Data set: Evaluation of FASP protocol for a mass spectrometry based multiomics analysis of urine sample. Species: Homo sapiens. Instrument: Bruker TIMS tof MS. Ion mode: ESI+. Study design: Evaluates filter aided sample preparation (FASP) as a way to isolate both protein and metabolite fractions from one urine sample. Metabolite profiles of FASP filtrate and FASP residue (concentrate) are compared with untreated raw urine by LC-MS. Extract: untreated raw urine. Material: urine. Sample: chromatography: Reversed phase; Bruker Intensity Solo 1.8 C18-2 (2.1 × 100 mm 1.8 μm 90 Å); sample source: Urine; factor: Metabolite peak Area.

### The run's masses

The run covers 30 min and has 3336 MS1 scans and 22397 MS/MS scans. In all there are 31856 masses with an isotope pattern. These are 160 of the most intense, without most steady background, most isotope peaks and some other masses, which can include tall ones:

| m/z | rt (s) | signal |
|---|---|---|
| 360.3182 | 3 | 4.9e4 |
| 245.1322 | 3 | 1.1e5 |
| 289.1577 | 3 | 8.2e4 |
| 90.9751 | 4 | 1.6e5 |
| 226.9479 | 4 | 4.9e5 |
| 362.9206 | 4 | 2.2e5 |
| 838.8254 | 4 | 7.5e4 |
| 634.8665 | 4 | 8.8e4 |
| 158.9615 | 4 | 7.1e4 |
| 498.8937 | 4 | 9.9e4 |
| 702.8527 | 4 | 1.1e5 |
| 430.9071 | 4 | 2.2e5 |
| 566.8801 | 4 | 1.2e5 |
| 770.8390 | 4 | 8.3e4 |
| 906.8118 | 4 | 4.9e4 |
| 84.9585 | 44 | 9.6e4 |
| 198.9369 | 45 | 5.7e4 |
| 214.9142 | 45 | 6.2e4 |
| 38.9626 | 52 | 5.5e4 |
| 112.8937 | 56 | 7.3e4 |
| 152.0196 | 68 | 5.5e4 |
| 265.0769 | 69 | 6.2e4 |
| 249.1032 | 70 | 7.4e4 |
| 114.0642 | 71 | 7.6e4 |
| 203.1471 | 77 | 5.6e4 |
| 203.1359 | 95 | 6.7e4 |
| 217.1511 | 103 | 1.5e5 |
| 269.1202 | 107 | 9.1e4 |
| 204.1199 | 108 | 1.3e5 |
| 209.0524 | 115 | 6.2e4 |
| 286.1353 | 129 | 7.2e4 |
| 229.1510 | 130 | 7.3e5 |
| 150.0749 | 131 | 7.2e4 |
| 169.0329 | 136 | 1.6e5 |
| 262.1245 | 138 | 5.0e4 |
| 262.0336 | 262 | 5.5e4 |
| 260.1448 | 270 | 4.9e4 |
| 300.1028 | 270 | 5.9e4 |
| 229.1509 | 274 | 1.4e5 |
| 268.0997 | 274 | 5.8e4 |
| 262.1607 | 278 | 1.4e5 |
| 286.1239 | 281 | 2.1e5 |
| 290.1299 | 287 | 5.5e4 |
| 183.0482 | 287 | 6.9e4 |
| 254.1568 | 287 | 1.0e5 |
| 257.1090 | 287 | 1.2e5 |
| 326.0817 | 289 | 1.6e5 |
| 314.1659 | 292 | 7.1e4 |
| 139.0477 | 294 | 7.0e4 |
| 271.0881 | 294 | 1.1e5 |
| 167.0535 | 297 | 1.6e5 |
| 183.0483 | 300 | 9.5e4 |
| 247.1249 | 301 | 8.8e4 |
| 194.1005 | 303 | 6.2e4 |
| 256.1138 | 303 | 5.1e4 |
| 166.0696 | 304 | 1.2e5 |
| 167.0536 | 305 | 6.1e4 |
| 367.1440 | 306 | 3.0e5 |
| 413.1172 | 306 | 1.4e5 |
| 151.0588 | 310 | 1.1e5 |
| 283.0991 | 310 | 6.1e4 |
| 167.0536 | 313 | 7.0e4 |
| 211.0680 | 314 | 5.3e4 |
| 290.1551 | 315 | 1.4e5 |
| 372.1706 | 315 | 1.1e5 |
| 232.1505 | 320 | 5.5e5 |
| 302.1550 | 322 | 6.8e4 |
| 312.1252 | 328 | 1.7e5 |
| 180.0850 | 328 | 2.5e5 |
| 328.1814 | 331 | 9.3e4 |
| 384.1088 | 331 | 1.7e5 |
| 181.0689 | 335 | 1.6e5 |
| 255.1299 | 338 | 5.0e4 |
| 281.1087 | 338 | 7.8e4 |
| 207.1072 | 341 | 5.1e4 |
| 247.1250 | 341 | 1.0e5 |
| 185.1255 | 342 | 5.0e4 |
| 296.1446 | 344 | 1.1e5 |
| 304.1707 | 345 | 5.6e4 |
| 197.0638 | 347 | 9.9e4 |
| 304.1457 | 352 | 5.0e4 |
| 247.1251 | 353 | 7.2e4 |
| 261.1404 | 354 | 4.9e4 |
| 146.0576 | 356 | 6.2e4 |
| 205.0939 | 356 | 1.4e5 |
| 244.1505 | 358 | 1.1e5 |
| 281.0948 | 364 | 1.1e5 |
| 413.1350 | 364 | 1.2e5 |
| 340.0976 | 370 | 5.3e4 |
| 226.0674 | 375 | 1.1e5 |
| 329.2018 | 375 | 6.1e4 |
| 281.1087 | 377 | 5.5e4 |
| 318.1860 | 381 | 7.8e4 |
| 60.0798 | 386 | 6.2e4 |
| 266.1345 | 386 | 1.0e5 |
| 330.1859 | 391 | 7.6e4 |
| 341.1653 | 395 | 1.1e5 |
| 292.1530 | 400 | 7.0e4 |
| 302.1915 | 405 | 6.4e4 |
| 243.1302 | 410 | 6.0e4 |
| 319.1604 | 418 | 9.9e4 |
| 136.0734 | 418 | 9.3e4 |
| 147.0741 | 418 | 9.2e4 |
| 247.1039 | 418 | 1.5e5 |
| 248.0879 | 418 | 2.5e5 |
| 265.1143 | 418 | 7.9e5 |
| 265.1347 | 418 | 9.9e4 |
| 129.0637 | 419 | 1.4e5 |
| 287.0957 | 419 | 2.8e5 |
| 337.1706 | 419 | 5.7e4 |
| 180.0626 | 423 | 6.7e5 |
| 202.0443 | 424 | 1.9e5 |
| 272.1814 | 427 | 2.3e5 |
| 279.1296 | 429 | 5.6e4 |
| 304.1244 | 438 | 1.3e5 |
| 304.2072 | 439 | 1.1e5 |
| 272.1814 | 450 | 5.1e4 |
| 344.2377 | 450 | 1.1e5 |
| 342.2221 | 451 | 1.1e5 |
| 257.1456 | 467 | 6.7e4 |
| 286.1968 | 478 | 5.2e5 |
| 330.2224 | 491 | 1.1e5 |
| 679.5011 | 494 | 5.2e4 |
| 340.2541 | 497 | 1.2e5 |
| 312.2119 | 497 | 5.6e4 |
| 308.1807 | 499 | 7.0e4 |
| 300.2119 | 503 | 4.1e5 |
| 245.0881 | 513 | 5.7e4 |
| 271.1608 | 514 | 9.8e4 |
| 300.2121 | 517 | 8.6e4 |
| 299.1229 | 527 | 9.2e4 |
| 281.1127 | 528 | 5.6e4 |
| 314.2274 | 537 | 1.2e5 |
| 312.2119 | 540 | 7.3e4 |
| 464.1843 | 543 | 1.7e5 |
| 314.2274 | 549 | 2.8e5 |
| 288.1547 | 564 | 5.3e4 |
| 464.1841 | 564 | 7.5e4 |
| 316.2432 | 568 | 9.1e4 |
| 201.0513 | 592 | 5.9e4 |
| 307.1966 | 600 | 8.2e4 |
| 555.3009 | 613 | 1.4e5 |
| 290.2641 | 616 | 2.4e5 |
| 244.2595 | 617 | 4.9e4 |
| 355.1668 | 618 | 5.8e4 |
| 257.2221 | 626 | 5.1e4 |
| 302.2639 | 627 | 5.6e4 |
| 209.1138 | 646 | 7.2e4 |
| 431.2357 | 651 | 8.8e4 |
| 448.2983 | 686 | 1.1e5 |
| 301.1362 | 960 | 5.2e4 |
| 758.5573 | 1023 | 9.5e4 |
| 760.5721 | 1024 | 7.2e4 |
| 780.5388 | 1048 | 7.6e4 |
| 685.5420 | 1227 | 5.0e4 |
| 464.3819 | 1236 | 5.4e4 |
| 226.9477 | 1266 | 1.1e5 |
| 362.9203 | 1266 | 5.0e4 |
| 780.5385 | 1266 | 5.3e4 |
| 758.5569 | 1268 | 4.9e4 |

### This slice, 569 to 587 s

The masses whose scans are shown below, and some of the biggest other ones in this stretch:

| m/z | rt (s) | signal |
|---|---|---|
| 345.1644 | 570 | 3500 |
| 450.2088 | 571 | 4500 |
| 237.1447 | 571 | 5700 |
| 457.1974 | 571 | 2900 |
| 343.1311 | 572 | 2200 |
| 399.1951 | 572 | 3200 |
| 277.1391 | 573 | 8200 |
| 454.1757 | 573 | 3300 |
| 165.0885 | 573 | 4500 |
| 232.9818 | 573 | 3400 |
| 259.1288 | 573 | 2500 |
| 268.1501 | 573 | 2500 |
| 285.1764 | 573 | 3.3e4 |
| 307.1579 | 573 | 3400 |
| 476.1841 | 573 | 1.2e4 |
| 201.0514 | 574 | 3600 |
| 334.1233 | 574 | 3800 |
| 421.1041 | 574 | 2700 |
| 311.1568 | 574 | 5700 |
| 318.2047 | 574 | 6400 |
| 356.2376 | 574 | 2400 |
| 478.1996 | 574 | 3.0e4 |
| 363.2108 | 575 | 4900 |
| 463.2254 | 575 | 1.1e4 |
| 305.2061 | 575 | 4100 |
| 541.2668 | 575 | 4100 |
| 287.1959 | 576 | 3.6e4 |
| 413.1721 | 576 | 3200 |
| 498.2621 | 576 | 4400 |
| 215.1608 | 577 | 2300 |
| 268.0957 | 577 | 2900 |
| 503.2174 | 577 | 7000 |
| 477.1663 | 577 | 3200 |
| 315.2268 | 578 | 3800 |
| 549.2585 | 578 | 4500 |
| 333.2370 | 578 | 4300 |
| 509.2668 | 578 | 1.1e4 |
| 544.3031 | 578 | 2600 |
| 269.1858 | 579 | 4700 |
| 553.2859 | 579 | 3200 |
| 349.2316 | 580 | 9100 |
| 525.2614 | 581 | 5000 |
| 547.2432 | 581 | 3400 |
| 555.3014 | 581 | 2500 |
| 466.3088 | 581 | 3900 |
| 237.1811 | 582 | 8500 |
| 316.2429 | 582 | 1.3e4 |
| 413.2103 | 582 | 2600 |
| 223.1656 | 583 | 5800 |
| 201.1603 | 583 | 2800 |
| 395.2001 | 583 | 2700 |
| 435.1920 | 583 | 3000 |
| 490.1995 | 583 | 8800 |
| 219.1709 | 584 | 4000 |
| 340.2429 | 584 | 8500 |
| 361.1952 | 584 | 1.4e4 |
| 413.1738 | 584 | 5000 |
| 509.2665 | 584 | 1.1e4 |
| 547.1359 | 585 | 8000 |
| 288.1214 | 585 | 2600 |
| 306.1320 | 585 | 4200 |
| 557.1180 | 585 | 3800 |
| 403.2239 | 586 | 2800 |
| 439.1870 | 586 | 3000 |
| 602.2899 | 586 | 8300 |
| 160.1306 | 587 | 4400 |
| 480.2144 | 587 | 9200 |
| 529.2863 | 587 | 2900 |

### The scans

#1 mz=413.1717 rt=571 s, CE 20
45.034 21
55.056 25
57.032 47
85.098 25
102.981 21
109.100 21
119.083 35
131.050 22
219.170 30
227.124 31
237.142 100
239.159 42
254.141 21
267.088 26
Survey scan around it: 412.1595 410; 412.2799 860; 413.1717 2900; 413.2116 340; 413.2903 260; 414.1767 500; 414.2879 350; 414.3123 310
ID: Losses from the precursor: C6H8O6 to 237.142. Small ions: 57.032 C3H5O+, 45.034 C2H5O+. Candidate ion formulas, none certain: C22H26ClN4O2+, score 0.19.

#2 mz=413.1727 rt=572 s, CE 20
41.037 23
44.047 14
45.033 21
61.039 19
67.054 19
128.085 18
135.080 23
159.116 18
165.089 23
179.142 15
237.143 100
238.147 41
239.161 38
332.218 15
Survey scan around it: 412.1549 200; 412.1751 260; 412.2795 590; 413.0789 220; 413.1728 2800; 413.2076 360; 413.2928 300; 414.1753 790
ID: Losses from the precursor: C6H8O6 to 237.143. Small ions: 45.033 C2H5O+, 44.047 C2H6N+, 41.037 C3H5+.

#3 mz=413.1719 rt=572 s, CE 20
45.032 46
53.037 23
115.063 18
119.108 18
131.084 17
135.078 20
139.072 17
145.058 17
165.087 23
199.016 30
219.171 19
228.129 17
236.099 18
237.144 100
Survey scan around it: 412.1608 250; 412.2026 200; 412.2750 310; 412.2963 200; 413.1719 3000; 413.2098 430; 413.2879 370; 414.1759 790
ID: Losses from the precursor: C6H8O6 to 237.144. Small ions: 119.108 C6H15O2+, 45.032 C2H5O+. Candidate ion formulas, none certain: C19H29N2O6S+, score 0.09.

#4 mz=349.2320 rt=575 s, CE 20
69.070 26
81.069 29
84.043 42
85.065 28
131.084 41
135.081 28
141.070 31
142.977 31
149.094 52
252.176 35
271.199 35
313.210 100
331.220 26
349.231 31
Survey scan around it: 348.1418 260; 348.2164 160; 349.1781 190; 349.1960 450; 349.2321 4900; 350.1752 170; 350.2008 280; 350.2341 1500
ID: The ion is C21H33O4+. This scan alone may not settle the call.

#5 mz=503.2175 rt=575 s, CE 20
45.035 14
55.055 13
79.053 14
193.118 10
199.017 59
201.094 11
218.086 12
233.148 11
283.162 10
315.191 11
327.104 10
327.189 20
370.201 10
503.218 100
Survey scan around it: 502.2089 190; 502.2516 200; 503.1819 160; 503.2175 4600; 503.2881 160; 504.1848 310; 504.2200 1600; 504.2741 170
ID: Ion formula probably C25H36NaO9+. This scan alone may not settle the call. Confidence 0.72.
Annotated peaks: 503.218 C25H36NaO9+ precursor; 327.189 C19H28NaO3+; 233.148 C13H22NaO2+; 193.118 C10H18NaO2+; 79.053 C6H7+; 55.055 C4H7+; 45.035 C2H5O+

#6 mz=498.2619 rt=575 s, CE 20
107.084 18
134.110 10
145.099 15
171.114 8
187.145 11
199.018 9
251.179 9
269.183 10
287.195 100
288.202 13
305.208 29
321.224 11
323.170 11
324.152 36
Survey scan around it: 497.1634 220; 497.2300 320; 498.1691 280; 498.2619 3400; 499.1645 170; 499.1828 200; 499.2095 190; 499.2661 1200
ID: Ion formula probably C25H40NO9+. This scan alone may not settle the call.

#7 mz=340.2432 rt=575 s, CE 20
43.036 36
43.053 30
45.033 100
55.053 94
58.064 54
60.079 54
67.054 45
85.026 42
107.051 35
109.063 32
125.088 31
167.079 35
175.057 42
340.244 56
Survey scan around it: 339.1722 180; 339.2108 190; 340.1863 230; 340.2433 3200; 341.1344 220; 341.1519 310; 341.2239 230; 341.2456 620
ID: Ion formula probably C19H34NO4+. This scan alone may not settle the call. Confidence 0.76.
Annotated peaks: 340.244 C19H34NO4+ precursor; 109.063 C7H9O+; 85.026 C4H5O2+; 67.054 C5H7+; 60.079 C3H10N+; 58.064 C3H8N+; 55.053 C4H7+; 45.033 C2H5O+; 43.053 C3H7+

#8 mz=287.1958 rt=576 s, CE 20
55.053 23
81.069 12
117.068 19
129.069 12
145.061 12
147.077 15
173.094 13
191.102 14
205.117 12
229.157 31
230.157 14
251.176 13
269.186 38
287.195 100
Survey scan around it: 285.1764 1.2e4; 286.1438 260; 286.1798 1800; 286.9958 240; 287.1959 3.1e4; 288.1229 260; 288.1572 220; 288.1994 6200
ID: Losses from the precursor: H2O to 269.186, 2 H2O to 251.176. Small ions: 55.053 C4H7+.

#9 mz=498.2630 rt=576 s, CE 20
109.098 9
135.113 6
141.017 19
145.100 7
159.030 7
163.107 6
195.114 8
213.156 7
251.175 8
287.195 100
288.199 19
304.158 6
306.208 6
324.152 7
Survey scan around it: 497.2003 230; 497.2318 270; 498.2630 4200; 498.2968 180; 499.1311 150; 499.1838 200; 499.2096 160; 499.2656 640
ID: Ion formula probably C25H40NO9+. This scan alone may not settle the call.

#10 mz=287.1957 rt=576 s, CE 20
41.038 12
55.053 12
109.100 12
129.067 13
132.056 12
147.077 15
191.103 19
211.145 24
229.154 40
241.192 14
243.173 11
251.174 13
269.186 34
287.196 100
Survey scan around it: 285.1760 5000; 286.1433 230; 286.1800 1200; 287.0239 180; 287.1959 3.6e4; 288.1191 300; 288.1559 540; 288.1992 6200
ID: The ion is C19H27O2+. This scan alone may not settle the call.

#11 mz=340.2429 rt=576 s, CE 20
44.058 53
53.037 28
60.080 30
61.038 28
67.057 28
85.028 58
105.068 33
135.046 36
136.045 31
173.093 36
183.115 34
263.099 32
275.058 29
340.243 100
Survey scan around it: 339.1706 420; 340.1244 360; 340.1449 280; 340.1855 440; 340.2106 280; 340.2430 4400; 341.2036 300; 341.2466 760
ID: Ion formula probably C19H34NO4+. This scan alone may not settle the call. Much of the strong signal is not assigned to this ion.

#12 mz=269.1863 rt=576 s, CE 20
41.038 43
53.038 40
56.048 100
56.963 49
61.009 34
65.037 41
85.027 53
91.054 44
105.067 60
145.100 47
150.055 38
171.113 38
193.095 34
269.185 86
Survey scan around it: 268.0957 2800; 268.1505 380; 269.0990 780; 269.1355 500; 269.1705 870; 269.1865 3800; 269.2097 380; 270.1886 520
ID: Small ions: 56.048 C3H6N+, 41.038 C3H5+.

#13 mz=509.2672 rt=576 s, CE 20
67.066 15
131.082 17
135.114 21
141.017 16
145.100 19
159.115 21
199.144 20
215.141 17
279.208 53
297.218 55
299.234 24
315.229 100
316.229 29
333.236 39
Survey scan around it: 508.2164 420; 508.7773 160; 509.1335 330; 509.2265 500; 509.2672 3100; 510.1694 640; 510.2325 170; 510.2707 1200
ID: The ion is C27H41O9+. This scan alone may not settle the call. Confidence 0.93.
Annotated peaks: 315.229 C21H31O2+; 299.234 C21H31O+; 297.218 C21H29O+; 279.208 C21H27+; 215.141 C15H19O+; 159.115 C12H15+; 145.100 C11H13+; 141.017 C6H5O4+

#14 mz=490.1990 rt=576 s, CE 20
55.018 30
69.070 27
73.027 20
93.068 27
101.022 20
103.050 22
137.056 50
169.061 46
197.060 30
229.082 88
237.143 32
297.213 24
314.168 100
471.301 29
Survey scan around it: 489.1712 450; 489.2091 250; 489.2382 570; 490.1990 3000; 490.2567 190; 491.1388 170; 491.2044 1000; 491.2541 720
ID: Losses from the precursor: C6H8O6 to 314.168. Small ions: 73.027 C3H5O2+, 69.070 C5H9+, 55.018 C3H3O+. Candidate ion formulas, none certain: C20H32N3O11+, score 0.15.

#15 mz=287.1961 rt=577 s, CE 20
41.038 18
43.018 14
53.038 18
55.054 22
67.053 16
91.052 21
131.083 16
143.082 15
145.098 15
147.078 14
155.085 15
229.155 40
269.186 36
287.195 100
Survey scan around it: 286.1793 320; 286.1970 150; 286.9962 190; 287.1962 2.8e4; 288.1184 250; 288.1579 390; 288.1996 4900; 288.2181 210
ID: Ion formula probably C17H28NaO2+. Confidence 0.75.
Annotated peaks: 287.195 C17H28NaO2+ precursor; 269.186 C17H26NaO+ (H2O lost); 229.155 C14H22NaO+ (C3H6O lost); 55.054 C4H7+; 53.038 C4H5+; 43.018 C2H3O+; 41.038 C3H5+

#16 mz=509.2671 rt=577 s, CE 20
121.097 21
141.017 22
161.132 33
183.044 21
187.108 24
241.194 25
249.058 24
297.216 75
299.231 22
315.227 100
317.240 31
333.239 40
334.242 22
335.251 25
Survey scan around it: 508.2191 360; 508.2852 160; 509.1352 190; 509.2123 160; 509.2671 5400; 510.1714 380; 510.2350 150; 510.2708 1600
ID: Ion formula probably C27H41O9+. This scan alone may not settle the call. Confidence 0.80.
Annotated peaks: 333.239 C21H33O3+; 315.227 C21H31O2+; 249.058 C9H13O8+; 241.194 C18H25+; 183.044 C12H7O2+; 161.132 C12H17+; 141.017 C6H5O4+

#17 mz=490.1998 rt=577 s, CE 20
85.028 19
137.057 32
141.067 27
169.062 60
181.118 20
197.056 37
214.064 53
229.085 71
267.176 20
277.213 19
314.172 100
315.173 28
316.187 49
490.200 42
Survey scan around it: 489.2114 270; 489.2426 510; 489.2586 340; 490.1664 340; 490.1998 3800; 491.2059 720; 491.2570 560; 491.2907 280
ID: Losses from the precursor: C6H8O6 to 314.172. Candidate ion formulas, none certain: C20H32N3O11+, score 0.17.

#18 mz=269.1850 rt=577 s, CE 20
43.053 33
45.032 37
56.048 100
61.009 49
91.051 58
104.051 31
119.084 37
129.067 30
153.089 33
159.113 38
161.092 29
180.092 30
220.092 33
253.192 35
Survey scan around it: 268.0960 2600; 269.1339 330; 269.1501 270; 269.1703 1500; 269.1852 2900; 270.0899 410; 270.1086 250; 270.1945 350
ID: Candidate ion formulas, none certain: C14H25N2O3+, score 0.85. Top candidate: [M+H]+ of C14H24N2O3. Under C14H25N2O3+: peaks explained: 161.092 C6H13N2O3+, 159.113 C7H15N2O2+, 153.089 C9H13O2+, 129.067 C5H9N2O2+, 119.084 C9H11+, 104.051 C7H6N+, 91.051 C2H7N2O2+, 56.048 C3H6N+, 45.032 C2H5O+, 43.053 C3H7+.

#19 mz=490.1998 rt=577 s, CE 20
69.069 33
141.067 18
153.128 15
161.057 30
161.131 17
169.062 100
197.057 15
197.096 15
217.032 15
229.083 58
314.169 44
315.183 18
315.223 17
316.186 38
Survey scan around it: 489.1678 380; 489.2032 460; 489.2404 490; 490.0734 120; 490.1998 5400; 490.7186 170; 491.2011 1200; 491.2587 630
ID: Losses from the precursor: C6H8O6 to 314.169. Small ions: 69.069 C5H9+. Candidate ion formulas, none certain: C20H32N3O11+, score 0.13.

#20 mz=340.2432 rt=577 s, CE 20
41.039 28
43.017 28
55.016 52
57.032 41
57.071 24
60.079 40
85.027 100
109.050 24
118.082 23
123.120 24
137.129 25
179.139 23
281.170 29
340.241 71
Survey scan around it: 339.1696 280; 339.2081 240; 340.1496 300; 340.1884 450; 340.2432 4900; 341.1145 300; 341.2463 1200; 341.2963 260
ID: Losses from the precursor: C3H9N to 281.170. Small ions: 60.079 C3H10N+, 57.071 C4H9+, 57.032 C3H5O+, 55.016 C3H3O+, 43.017 C2H3O+, 41.039 C3H5+.

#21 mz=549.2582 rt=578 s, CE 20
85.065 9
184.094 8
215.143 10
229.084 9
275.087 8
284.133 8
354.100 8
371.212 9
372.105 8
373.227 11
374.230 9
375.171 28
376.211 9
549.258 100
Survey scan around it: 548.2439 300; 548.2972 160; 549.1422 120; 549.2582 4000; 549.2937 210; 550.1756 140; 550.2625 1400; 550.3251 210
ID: Losses from the precursor: C6H8O6 to 373.227.

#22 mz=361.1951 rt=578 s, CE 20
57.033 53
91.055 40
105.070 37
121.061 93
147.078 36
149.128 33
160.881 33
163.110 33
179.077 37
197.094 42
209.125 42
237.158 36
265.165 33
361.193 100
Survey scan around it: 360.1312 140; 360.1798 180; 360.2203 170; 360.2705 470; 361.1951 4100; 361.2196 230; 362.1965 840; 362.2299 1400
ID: Small ions: 57.033 C3H5O+.

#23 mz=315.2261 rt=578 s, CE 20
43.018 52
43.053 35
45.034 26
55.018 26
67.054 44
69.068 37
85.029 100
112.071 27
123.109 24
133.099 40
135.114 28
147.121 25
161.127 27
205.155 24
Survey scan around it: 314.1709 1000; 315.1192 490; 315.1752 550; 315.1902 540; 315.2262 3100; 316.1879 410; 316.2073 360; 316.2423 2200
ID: Elutes with scan 16, whose fragments include this mass, so it may be a piece formed before the scan. Without that clue: Ion formula probably C21H31O2+. This scan alone may not settle the call. Confidence 0.77.
Annotated peaks: 205.155 C14H21O+; 133.099 C10H13+; 85.029 C4H5O2+; 67.054 C5H7+; 55.018 C3H3O+; 45.034 C2H5O+; 43.053 C3H7+; 43.018 C2H3O+
Structure candidates, most likely first: 0.06 Alfaxalone, CC(=O)C1CCC2C3CCC4CC(O)CCC4(C)C3C(=O)CC12C as [M+H-H2O]+; 0.04 16-Dehydropregnenolone, CC(=O)C1=CCC2C3CC=C4CC(O)CCC4(C)C3CCC12C as [M+H]+; 0.90 none of these

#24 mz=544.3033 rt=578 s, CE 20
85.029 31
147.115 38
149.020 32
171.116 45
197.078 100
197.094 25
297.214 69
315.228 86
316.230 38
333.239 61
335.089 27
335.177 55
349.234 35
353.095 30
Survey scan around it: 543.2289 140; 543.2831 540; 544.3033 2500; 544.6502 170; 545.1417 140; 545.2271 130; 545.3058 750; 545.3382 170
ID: Small ions: 85.029 C4H5O2+.

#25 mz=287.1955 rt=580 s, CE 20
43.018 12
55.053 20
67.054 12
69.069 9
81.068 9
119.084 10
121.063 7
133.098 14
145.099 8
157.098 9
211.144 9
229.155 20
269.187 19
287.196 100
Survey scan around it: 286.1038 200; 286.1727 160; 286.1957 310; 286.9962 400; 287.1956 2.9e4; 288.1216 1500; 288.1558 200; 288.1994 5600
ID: C19H27O2+; most likely C19H26O2 as [M+H]+. No structure assigned. This scan alone may not settle the call. Confidence 0.77.
Annotated peaks: 287.196 C19H27O2+ precursor; 269.187 C19H25O+ (H2O lost); 229.155 C16H21O+ (C3H6O lost); 145.099 C11H13+; 121.063 C8H9O+; 119.084 C9H11+; 81.068 C6H9+; 69.069 C5H9+; 67.054 C5H7+; 55.053 C4H7+; 43.018 C2H3O+
Structure candidates for C19H26O2 [M+H]+, most likely first: 0.07 CC12CCCC1C1C(=O)C=C3CC(=O)CCC3(C)C1CC2; 0.05 CC12CCC3C(C(=O)C=C4CCCCC43C)C1CC(=O)C2; 0.88 none of these

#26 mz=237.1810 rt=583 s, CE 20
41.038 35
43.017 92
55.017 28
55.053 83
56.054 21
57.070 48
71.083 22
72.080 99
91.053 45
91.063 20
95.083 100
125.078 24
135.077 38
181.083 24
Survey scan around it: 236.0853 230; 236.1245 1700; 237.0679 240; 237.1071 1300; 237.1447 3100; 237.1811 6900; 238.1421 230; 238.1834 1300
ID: Small ions: 72.080 C4H10N+, 71.083 C5H11+, 57.070 C4H9+, 55.053 C4H7+, 55.017 C3H3O+, 43.017 C2H3O+, 41.038 C3H5+.

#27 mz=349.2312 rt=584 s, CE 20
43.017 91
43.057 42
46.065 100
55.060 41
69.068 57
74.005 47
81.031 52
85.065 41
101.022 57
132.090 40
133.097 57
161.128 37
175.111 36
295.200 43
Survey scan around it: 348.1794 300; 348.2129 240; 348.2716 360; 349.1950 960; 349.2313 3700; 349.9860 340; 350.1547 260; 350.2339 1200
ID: Ion formula probably C21H33O4+. This scan alone may not settle the call. Much of the strong signal is not assigned to this ion.

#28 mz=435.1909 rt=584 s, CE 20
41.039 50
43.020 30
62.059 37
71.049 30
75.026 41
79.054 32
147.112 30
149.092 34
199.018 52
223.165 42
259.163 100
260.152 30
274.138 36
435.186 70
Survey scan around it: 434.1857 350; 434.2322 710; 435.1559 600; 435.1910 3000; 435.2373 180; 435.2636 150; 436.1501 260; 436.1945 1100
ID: Losses from the precursor: C6H8O6 to 259.163. Small ions: 62.059 C2H8NO+, 41.039 C3H5+.

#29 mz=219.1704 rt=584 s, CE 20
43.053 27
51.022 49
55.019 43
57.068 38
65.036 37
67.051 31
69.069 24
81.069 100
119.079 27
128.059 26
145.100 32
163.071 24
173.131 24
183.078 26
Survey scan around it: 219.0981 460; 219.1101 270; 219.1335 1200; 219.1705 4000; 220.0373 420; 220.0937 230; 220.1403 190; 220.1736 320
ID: The ion is C15H23O+. This scan alone may not settle the call. Confidence 0.96.
Annotated peaks: 173.131 C13H17+ (C2H6O lost); 145.100 C11H13+ (C4H10O lost); 81.069 C6H9+; 69.069 C5H9+; 57.068 C4H9+; 55.019 C3H3O+; 51.022 C4H3+; 43.053 C3H7+
Structure candidates for C15H24O2 [M+H-H2O]+, most likely first: 0.21 3,5-Di-tert-butyl-4-hydroxybenzyl alcohol, CC(C)(C)c1cc(CO)cc(C(C)(C)C)c1O; 0.79 none of these

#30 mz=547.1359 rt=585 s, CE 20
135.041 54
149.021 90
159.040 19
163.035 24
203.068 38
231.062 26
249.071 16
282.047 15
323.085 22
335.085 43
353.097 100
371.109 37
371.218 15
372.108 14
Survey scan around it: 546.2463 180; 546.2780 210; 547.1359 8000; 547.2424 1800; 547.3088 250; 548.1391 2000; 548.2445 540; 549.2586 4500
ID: Ion formula probably C26H27O13+. This scan alone may not settle the call.

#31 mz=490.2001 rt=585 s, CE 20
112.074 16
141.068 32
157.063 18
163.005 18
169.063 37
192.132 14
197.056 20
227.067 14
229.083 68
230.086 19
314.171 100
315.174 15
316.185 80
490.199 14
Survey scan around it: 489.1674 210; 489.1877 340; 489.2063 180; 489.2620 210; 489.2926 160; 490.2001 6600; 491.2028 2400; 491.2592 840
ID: Losses from the precursor: C6H8O6 to 314.171. Candidate ion formulas, none certain: C20H32N3O11+, score 0.09.

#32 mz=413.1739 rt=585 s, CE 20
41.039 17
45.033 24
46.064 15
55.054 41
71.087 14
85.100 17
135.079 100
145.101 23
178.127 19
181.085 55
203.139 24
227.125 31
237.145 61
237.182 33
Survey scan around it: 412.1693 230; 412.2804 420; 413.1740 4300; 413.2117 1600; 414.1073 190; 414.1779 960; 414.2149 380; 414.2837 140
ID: Losses from the precursor: C6H8O6 to 237.145. Small ions: 85.100 C6H13+, 55.054 C4H7+, 46.064 C2H8N+, 45.033 C2H5O+, 41.039 C3H5+.

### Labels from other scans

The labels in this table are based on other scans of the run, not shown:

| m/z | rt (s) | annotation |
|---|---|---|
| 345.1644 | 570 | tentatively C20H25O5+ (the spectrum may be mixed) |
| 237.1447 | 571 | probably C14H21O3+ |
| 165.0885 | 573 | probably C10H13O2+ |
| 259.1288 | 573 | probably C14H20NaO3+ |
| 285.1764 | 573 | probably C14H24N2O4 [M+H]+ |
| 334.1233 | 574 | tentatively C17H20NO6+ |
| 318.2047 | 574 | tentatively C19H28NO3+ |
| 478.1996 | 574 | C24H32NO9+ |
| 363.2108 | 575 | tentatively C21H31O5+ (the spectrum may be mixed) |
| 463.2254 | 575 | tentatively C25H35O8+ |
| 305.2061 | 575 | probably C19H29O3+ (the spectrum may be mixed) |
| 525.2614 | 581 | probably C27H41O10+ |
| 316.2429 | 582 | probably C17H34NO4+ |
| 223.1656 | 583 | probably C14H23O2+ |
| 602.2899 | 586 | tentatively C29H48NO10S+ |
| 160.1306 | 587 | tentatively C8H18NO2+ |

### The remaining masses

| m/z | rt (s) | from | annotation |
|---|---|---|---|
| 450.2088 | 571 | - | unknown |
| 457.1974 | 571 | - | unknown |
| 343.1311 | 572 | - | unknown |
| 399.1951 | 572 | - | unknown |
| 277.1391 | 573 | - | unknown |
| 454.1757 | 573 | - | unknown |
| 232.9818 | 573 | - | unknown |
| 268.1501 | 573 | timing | probably [M+H-NH3]+ of the molecule that gives 285.1764 (C14H24N2O4) |
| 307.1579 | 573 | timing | probably [M+Na]+ of the molecule that gives 285.1764 (C14H24N2O4) |
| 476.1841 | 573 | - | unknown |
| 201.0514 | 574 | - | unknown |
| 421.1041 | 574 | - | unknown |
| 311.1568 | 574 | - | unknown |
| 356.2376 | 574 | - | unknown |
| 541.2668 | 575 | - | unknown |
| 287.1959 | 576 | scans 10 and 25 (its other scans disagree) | probably C19H26O2 [M+H]+ |
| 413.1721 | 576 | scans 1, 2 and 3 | unknown |
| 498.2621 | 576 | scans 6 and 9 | tentatively C25H40NO9+ |
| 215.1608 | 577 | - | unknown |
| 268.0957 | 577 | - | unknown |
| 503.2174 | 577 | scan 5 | tentatively C25H36NaO9+ |
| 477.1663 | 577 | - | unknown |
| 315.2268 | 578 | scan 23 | tentatively C21H31O2+ |
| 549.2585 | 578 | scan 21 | unknown |
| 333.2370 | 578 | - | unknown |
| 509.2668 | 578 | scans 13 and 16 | probably C27H41O9+ |
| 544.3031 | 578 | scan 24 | unknown |
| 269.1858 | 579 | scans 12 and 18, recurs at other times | unknown (perhaps background, or a peak's tail) |
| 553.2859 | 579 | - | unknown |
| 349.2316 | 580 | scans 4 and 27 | probably C21H33O4+ |
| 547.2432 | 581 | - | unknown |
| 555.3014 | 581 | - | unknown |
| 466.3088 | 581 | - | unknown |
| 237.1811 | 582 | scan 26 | unknown |
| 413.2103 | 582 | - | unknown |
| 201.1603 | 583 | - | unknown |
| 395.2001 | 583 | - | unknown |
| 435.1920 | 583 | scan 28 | unknown |
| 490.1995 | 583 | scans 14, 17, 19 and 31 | unknown |
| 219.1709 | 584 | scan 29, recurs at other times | probably C15H23O+ (perhaps background, or a peak's tail) |
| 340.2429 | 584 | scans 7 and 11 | tentatively C19H34NO4+ |
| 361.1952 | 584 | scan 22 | unknown |
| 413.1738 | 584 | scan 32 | unknown |
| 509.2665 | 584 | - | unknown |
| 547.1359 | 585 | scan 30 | tentatively C26H27O13+ |
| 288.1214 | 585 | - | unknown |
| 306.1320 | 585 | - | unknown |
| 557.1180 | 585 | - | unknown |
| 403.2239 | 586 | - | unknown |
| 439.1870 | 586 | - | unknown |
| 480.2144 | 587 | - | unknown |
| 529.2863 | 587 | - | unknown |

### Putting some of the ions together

- At 573 s, 3 masses probably come from one molecule, C14H24N2O4: 285.1764 [M+H]+, 307.1579 [M+Na]+ and 268.1501 [M+H-NH3]+.